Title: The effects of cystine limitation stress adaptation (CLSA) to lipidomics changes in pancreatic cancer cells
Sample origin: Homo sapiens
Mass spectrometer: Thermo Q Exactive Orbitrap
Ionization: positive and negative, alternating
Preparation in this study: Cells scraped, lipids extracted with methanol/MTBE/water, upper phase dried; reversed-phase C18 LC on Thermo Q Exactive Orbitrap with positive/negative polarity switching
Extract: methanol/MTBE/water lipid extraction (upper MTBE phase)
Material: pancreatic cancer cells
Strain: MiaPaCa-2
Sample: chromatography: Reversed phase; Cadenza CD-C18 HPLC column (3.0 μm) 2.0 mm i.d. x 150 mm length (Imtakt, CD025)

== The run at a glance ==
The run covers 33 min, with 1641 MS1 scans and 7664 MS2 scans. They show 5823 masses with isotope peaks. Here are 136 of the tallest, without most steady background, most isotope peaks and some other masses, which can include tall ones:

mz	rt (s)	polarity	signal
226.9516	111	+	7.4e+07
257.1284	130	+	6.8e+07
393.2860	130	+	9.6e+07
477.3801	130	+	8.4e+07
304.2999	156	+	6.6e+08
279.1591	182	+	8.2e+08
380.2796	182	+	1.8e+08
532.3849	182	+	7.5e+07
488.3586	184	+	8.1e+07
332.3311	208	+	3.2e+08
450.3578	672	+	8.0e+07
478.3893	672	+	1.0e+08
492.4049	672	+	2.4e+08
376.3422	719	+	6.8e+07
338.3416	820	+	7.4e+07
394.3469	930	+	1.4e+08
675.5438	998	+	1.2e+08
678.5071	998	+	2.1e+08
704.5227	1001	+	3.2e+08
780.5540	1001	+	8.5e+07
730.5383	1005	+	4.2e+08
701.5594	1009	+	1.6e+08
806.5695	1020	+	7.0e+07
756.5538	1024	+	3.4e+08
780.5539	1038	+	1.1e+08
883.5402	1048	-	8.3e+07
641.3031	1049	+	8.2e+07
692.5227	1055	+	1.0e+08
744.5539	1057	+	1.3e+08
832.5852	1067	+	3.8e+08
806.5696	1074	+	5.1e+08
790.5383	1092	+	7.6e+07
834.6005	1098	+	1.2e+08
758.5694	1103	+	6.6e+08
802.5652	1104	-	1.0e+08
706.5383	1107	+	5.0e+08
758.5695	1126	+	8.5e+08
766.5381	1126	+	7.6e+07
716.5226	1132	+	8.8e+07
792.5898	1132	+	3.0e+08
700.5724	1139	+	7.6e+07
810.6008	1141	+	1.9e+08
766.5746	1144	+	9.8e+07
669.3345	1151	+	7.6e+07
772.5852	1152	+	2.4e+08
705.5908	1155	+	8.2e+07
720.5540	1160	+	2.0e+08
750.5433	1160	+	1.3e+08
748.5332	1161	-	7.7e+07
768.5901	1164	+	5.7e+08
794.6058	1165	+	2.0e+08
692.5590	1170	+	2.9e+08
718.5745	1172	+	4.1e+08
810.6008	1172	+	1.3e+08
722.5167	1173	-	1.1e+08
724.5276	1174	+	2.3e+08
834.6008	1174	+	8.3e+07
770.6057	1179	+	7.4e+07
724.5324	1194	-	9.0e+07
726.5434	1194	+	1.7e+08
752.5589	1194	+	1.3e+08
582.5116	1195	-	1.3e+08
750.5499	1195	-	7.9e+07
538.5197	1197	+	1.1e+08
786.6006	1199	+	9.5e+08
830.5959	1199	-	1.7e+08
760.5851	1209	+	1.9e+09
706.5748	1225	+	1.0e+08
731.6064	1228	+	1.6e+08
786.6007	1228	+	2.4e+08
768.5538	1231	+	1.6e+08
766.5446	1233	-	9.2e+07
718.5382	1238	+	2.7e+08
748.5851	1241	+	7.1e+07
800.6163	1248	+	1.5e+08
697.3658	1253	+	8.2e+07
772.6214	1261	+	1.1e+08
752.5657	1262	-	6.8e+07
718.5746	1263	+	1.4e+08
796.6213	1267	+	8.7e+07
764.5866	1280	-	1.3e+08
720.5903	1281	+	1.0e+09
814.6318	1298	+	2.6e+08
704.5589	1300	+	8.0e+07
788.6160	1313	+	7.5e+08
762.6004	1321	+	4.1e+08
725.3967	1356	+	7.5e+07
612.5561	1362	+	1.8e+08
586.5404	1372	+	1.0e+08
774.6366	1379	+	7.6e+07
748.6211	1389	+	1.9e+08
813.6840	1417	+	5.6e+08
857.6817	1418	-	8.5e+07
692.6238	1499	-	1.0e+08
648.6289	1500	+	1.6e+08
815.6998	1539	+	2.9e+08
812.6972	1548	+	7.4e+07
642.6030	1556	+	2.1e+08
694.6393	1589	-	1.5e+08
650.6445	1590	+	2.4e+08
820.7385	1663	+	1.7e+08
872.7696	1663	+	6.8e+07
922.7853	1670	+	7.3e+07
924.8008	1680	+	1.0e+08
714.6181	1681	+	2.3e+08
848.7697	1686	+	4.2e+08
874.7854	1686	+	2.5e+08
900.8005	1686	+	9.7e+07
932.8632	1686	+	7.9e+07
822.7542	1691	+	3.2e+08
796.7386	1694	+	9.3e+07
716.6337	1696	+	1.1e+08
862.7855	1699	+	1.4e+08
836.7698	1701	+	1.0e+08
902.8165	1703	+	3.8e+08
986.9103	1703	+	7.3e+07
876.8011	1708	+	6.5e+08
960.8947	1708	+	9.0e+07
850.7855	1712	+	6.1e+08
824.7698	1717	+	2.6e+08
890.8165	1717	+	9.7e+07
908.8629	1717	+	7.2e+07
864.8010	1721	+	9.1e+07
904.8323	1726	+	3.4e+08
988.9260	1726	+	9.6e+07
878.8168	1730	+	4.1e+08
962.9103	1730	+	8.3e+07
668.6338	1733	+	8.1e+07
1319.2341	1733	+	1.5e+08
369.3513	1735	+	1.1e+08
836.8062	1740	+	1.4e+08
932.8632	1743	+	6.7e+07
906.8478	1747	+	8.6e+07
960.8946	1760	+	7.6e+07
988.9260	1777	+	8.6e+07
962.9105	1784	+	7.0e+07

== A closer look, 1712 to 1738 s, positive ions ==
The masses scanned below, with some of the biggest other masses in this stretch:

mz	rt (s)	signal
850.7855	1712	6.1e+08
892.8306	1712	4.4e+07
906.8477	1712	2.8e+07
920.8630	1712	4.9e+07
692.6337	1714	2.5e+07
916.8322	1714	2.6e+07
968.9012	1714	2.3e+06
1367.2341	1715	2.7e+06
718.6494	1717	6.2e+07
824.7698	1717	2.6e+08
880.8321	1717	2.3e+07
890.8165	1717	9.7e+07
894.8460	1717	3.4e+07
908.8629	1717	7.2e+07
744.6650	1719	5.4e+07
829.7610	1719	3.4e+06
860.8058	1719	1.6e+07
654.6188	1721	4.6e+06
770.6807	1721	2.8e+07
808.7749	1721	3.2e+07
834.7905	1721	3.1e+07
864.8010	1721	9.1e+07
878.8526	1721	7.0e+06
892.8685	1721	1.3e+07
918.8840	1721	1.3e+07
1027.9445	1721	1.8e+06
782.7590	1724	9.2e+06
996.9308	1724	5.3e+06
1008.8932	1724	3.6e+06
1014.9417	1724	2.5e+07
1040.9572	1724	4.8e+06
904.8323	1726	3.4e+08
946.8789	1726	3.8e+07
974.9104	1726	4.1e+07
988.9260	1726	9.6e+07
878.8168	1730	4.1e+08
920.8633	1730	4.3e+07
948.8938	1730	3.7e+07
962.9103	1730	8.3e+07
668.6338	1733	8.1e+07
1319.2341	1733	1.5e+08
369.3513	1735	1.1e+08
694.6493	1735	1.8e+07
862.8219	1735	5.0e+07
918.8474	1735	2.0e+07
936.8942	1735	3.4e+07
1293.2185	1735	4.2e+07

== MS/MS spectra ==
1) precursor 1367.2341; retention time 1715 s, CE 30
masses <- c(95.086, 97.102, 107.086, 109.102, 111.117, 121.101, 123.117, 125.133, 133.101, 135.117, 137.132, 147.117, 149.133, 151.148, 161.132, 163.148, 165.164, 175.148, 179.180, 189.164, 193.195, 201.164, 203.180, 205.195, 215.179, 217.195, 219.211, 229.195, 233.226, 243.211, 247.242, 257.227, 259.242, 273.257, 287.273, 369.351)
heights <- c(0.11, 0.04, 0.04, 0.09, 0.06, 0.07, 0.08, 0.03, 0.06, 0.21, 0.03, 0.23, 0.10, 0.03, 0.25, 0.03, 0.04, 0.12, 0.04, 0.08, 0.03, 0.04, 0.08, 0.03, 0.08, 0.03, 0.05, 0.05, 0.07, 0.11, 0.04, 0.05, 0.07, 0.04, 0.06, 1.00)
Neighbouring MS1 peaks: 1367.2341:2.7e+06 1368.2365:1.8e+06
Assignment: Likely the lipid CE 20:3 (C47H78O2, [2M+NH4]+). Another ion of the same compound would help confirm this.
Annotated peaks: 369.351: C27H45+ | 287.273: C21H35+ | 273.257: C20H33+ | 259.242: C19H31+ | 257.227: C19H29+ | 243.211: C18H27+ | 233.226: C17H29+ | 229.195: C17H25+ | 219.211: C16H27+ | 215.179: C16H23+ | 203.180: C15H23+ | 189.164: C14H21+ | 175.148: C13H19+ | 165.164: C12H21+ | 161.132: C12H17+ | 149.133: C11H17+ | 147.117: C11H15+ | 135.117: C10H15+ | 133.101: C10H13+ | 123.117: C9H15+ | 121.101: C9H13+ | 111.117: C8H15+ | 109.102: C8H13+ | 107.086: C8H11+ | 97.102: C7H13+ | 95.086: C7H11+

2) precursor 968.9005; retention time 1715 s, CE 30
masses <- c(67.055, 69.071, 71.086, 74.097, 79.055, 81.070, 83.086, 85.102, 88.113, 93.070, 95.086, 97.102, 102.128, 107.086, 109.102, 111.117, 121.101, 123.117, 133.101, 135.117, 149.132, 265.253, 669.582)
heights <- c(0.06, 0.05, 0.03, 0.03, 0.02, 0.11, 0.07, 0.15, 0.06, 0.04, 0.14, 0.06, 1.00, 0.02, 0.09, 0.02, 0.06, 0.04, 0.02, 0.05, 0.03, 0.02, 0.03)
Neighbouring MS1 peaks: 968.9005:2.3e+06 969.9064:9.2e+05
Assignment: Best ion formula, uncertain: C63H118NO5+. Another ion of the same compound would help confirm this.
Annotated peaks: 135.117: C10H15+ | 121.101: C9H13+ | 109.102: C8H13+ | 102.128: C6H16N+ | 97.102: C7H13+ | 95.086: C7H11+ | 93.070: C7H9+ | 88.113: C5H14N+ | 85.102: C6H13+ | 83.086: C6H11+ | 81.070: C6H9+ | 69.071: C5H9+ | 67.055: C5H7+

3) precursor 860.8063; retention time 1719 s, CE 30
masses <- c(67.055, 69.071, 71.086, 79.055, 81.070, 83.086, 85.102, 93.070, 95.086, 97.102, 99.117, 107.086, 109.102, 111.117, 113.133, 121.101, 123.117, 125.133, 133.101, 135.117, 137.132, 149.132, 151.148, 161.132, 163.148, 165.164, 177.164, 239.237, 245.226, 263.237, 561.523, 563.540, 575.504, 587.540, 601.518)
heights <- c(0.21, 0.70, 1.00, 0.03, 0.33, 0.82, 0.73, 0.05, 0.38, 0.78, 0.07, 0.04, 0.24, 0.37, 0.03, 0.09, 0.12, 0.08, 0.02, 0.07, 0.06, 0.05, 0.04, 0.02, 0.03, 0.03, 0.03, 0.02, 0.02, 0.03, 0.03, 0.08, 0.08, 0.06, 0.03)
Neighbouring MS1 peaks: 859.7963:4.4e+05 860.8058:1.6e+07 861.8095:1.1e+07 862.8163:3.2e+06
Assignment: C55H106NO5+; most likely C55H102O5 as [M+NH4]+. No structure assigned. Class: Glycerolipids.
Annotated peaks: 587.540: C39H71O3+ | 575.504: C37H67O4+ | 563.540: C37H71O3+ | 149.132: C11H17+ | 137.132: C10H17+ | 135.117: C10H15+ | 125.133: C9H17+ | 123.117: C9H15+ | 121.101: C9H13+ | 111.117: C8H15+ | 109.102: C8H13+ | 107.086: C8H11+ | 99.117: C7H15+ | 97.102: C7H13+ | 95.086: C7H11+ | 93.070: C7H9+ | 85.102: C6H13+ | 83.086: C6H11+ | 81.070: C6H9+ | 71.086: C5H11+ | 69.071: C5H9+ | 67.055: C5H7+

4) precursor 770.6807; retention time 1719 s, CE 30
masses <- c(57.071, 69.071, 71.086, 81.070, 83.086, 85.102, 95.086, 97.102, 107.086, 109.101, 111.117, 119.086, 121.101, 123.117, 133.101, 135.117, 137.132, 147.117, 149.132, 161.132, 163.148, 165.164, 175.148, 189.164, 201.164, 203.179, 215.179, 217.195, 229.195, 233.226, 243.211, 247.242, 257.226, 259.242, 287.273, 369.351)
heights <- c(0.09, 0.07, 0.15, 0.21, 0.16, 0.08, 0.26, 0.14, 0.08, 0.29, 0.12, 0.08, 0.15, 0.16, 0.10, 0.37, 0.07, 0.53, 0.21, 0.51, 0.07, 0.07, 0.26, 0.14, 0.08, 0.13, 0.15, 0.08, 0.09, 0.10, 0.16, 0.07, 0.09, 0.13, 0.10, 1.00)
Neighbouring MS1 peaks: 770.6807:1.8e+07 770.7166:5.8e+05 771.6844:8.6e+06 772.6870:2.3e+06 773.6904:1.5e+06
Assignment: C53H88NO2+; most likely C53H84O2 as [M+NH4]+. No structure assigned. Class: Steroids and steroid derivatives.
Annotated peaks: 369.351: C27H45+ | 287.273: C21H35+ | 259.242: C19H31+ | 257.226: C19H29+ | 247.242: C18H31+ | 243.211: C18H27+ | 233.226: C17H29+ | 229.195: C17H25+ | 217.195: C16H25+ | 215.179: C16H23+ | 203.179: C15H23+ | 201.164: C15H21+ | 189.164: C14H21+ | 175.148: C13H19+ | 165.164: C12H21+ | 163.148: C12H19+ | 161.132: C12H17+ | 149.132: C11H17+ | 147.117: C11H15+ | 137.132: C10H17+ | 135.117: C10H15+ | 133.101: C10H13+ | 123.117: C9H15+ | 121.101: C9H13+ | 119.086: C9H11+ | 111.117: C8H15+ | 109.101: C8H13+ | 107.086: C8H11+ | 97.102: C7H13+ | 95.086: C7H11+ | 85.102: C6H13+ | 83.086: C6H11+ | 81.070: C6H9+ | 71.086: C5H11+ | 69.071: C5H9+ | 57.071: C4H9+

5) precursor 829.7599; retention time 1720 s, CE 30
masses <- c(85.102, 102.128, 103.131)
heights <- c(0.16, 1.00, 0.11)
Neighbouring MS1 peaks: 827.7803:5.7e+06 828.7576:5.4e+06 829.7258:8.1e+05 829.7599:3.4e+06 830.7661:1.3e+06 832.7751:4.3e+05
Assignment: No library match. Formula: undetermined. By mass alone: 102.128 C6H16N+, 85.102 C6H13+.

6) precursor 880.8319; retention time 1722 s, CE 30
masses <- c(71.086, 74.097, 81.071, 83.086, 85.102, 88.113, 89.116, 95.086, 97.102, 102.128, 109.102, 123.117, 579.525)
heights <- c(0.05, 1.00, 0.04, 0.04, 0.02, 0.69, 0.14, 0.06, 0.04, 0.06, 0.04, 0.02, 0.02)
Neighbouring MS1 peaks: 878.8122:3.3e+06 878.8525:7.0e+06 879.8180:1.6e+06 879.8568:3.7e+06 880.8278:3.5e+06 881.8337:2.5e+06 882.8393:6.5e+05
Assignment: Best ion formula, uncertain: C55H110NO6+. Class: Glycerolipids.
Annotated peaks: 109.102: C8H13+ | 95.086: C7H11+ | 81.071: C6H9+ | 71.086: C5H11+

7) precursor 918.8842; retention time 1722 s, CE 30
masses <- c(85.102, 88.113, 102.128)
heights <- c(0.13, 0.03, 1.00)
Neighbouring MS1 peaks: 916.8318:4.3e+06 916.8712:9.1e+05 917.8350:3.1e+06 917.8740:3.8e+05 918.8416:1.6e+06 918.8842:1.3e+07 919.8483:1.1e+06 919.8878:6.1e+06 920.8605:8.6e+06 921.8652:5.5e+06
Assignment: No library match. Formula: undetermined. By mass alone: 102.128 C6H16N+, 85.102 C6H13+.

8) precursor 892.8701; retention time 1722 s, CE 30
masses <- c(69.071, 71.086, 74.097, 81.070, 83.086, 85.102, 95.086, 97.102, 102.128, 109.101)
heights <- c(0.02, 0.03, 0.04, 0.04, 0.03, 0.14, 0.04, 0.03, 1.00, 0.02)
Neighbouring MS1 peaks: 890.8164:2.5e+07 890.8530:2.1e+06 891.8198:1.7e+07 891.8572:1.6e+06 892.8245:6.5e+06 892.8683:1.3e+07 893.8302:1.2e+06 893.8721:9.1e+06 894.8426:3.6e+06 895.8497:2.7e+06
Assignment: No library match. Formula: undetermined. By mass alone: 102.128 C6H16N+, 85.102 C6H13+.

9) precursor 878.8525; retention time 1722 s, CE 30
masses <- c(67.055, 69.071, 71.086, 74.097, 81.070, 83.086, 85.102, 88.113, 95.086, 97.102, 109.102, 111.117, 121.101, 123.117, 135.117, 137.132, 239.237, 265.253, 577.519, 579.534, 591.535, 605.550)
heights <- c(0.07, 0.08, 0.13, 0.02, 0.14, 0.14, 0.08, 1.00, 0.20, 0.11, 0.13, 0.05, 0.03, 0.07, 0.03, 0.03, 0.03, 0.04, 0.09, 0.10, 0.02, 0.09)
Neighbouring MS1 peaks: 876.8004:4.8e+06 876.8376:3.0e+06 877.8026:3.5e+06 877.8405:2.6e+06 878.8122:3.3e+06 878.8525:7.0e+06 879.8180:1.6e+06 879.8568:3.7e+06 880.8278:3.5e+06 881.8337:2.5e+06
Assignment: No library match. Formula: undetermined. By mass alone: 123.117 C9H15+, 109.102 C8H13+, 97.102 C7H13+, 95.086 C7H11+, 88.113 C5H14N+, 85.102 C6H13+, 83.086 C6H11+, 81.070 C6H9+, 71.086 C5H11+, 69.071 C5H9+, 67.055 C5H7+.

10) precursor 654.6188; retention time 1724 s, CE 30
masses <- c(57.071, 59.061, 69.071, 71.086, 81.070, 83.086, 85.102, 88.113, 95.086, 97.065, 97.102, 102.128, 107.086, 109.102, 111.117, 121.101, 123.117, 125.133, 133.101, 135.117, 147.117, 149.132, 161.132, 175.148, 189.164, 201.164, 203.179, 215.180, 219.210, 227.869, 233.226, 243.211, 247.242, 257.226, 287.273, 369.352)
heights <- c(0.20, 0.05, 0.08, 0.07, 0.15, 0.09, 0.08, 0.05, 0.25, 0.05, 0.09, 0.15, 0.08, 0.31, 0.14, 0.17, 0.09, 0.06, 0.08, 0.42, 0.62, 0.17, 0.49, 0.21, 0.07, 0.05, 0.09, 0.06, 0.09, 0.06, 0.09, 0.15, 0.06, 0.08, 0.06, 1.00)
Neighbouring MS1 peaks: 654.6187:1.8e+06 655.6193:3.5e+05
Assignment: The ion is C44H80NO2+. Class: Steroids and steroid derivatives.
Annotated peaks: 369.352: C27H45+ | 287.273: C21H35+ | 257.226: C19H29+ | 247.242: C18H31+ | 243.211: C18H27+ | 233.226: C17H29+ | 219.210: C16H27+ | 215.180: C16H23+ | 203.179: C15H23+ | 201.164: C15H21+ | 189.164: C14H21+ | 175.148: C13H19+ | 161.132: C12H17+ | 149.132: C11H17+ | 147.117: C11H15+ | 135.117: C10H15+ | 133.101: C10H13+ | 125.133: C9H17+ | 123.117: C9H15+ | 121.101: C9H13+ | 111.117: C8H15+ | 109.102: C8H13+ | 107.086: C8H11+ | 97.102: C7H13+ | 97.065: C6H9O+ | 95.086: C7H11+ | 85.102: C6H13+ | 83.086: C6H11+ | 81.070: C6H9+ | 71.086: C5H11+ | 69.071: C5H9+ | 57.071: C4H9+

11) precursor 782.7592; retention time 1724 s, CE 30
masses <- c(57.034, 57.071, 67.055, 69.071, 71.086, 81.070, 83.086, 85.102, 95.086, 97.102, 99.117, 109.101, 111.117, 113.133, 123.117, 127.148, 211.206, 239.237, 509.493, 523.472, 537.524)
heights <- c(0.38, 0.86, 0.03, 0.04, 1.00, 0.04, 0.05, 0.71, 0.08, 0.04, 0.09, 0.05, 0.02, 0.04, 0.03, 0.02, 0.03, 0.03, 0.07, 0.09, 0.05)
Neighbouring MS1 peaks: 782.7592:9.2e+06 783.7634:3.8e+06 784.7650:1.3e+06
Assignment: C49H100NO5+; most likely C49H96O5 as [M+NH4]+. No structure assigned. Class: Glycerolipids.
Annotated peaks: 537.524: C35H69O3+ | 509.493: C33H65O3+ | 113.133: C8H17+ | 109.101: C8H13+ | 99.117: C7H15+ | 97.102: C7H13+ | 95.086: C7H11+ | 85.102: C6H13+ | 83.086: C6H11+ | 71.086: C5H11+ | 57.071: C4H9+ | 57.034: C3H5O+

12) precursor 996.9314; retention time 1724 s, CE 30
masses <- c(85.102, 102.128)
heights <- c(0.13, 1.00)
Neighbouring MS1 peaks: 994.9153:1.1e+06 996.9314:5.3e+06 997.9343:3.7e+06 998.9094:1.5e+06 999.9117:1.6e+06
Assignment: Best ion formula, uncertain: C65H122NO5+. Another ion of the same compound would help confirm this.
Annotated peaks: 102.128: C6H16N+ | 85.102: C6H13+

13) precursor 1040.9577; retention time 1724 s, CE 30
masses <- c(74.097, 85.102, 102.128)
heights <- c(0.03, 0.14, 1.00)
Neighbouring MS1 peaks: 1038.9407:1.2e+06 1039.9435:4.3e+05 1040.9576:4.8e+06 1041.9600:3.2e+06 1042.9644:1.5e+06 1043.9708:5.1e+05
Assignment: Best ion formula, uncertain: C67H126NO6+.
Annotated peaks: 85.102: C6H13+

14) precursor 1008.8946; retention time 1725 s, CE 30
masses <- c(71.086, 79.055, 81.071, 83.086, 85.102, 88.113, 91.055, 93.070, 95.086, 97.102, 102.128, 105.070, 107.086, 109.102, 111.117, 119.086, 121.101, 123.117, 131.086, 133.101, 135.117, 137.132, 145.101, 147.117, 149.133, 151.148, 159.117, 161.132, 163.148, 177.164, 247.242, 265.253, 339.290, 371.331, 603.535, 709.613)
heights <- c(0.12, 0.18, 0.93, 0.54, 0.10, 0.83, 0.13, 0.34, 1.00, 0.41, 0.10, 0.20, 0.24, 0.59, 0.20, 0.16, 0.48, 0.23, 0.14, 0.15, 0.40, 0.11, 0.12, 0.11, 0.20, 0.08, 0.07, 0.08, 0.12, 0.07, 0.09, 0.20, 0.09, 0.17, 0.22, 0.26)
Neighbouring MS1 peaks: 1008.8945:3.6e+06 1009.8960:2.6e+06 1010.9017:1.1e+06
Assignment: Best ion formula, uncertain: C65H118NO6+.
Annotated peaks: 709.613: C47H81O4+ | 603.535: C39H71O4+ | 371.331: C26H43O+ | 339.290: C21H39O3+ | 265.253: C18H33O+ | 247.242: C18H31+ | 177.164: C13H21+ | 163.148: C12H19+ | 161.132: C12H17+ | 159.117: C12H15+ | 151.148: C11H19+ | 149.133: C11H17+ | 147.117: C11H15+ | 145.101: C11H13+ | 137.132: C10H17+ | 135.117: C10H15+ | 133.101: C10H13+ | 131.086: C10H11+ | 123.117: C9H15+ | 121.101: C9H13+ | 119.086: C9H11+ | 111.117: C8H15+ | 109.102: C8H13+ | 107.086: C8H11+ | 105.070: C8H9+ | 97.102: C7H13+ | 95.086: C7H11+ | 93.070: C7H9+ | 91.055: C7H7+ | 85.102: C6H13+ | 83.086: C6H11+ | 81.071: C6H9+ | 79.055: C6H7+ | 71.086: C5H11+

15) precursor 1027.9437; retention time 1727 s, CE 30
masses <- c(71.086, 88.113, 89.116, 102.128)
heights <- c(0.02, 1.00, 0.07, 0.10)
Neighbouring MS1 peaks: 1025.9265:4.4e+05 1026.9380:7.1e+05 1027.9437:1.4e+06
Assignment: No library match. Formula: undetermined. By mass alone: 102.128 C6H16N+, 88.113 C5H14N+.

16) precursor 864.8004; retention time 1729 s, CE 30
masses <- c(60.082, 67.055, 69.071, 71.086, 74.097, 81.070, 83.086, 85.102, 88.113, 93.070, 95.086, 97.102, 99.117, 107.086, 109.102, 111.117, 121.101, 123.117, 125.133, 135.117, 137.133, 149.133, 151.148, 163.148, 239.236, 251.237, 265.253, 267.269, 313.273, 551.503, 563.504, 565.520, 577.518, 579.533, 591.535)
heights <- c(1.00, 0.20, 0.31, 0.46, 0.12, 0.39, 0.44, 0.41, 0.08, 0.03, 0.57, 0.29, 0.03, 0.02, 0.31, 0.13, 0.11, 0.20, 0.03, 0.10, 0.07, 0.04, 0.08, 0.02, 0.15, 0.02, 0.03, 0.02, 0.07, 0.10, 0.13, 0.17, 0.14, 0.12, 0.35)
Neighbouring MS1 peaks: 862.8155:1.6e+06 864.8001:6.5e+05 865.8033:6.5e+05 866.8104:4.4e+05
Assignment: The ion is C54H106NO6+. Class: Glycerolipids.
Annotated peaks: 591.535: C38H71O4+ | 579.533: C37H71O4+ | 577.518: C37H69O4+ | 565.520: C36H69O4+ | 563.504: C36H67O4+ | 551.503: C35H67O4+ | 313.273: C19H37O3+ | 239.236: C16H31O+ | 151.148: C11H19+ | 137.133: C10H17+ | 135.117: C10H15+ | 123.117: C9H15+ | 121.101: C9H13+ | 111.117: C8H15+ | 109.102: C8H13+ | 97.102: C7H13+ | 95.086: C7H11+ | 85.102: C6H13+ | 83.086: C6H11+ | 81.070: C6H9+ | 71.086: C5H11+ | 69.071: C5H9+ | 67.055: C5H7+

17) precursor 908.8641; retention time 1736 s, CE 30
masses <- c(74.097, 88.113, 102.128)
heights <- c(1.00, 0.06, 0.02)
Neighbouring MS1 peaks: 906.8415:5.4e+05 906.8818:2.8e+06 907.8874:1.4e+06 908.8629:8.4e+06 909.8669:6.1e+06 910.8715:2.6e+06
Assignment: The ion is C57H114NO6+. Class: Glycerolipids.

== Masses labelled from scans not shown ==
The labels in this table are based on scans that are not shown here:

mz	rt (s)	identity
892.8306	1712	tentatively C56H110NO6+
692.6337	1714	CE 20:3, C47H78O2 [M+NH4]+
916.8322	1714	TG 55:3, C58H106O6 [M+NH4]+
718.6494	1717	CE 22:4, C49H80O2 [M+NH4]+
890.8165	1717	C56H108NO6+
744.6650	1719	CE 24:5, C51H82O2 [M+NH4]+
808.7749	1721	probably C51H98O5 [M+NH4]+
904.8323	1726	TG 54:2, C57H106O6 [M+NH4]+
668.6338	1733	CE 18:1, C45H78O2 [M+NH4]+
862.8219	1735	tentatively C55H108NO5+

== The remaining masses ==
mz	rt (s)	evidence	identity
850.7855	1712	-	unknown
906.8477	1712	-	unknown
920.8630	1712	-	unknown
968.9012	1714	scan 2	tentatively C63H118NO5+
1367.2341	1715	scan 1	likely CE 20:3, C47H78O2 [2M+NH4]+
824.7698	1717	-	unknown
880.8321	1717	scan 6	tentatively C55H110NO6+
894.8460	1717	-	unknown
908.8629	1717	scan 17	C57H114NO6+
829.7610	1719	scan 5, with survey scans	probably an isotope peak of 828.7573
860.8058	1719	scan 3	probably C55H102O5 [M+NH4]+
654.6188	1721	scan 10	C44H80NO2+
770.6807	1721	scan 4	probably C53H84O2 [M+NH4]+
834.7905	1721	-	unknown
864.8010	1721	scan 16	C54H106NO6+
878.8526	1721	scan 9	unknown
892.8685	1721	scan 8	unknown
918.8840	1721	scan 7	unknown
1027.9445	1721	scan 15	unknown
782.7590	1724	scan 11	probably C49H96O5 [M+NH4]+
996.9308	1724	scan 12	tentatively C65H122NO5+
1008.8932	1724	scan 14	tentatively C65H118NO6+
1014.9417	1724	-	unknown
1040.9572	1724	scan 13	tentatively C67H126NO6+
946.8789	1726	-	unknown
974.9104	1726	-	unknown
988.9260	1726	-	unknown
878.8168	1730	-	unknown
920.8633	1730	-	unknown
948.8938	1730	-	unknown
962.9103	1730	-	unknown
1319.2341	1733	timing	probably [2M+NH4]+ of the molecule that gives 668.6338 (CE 18:1)
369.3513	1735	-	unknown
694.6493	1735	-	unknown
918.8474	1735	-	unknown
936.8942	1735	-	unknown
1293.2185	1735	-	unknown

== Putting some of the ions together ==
- At 1733 s, 2 masses probably come from one molecule, CE 18:1 (C45H78O2): 668.6338 [M+NH4]+ and 1319.2341 [2M+NH4]+.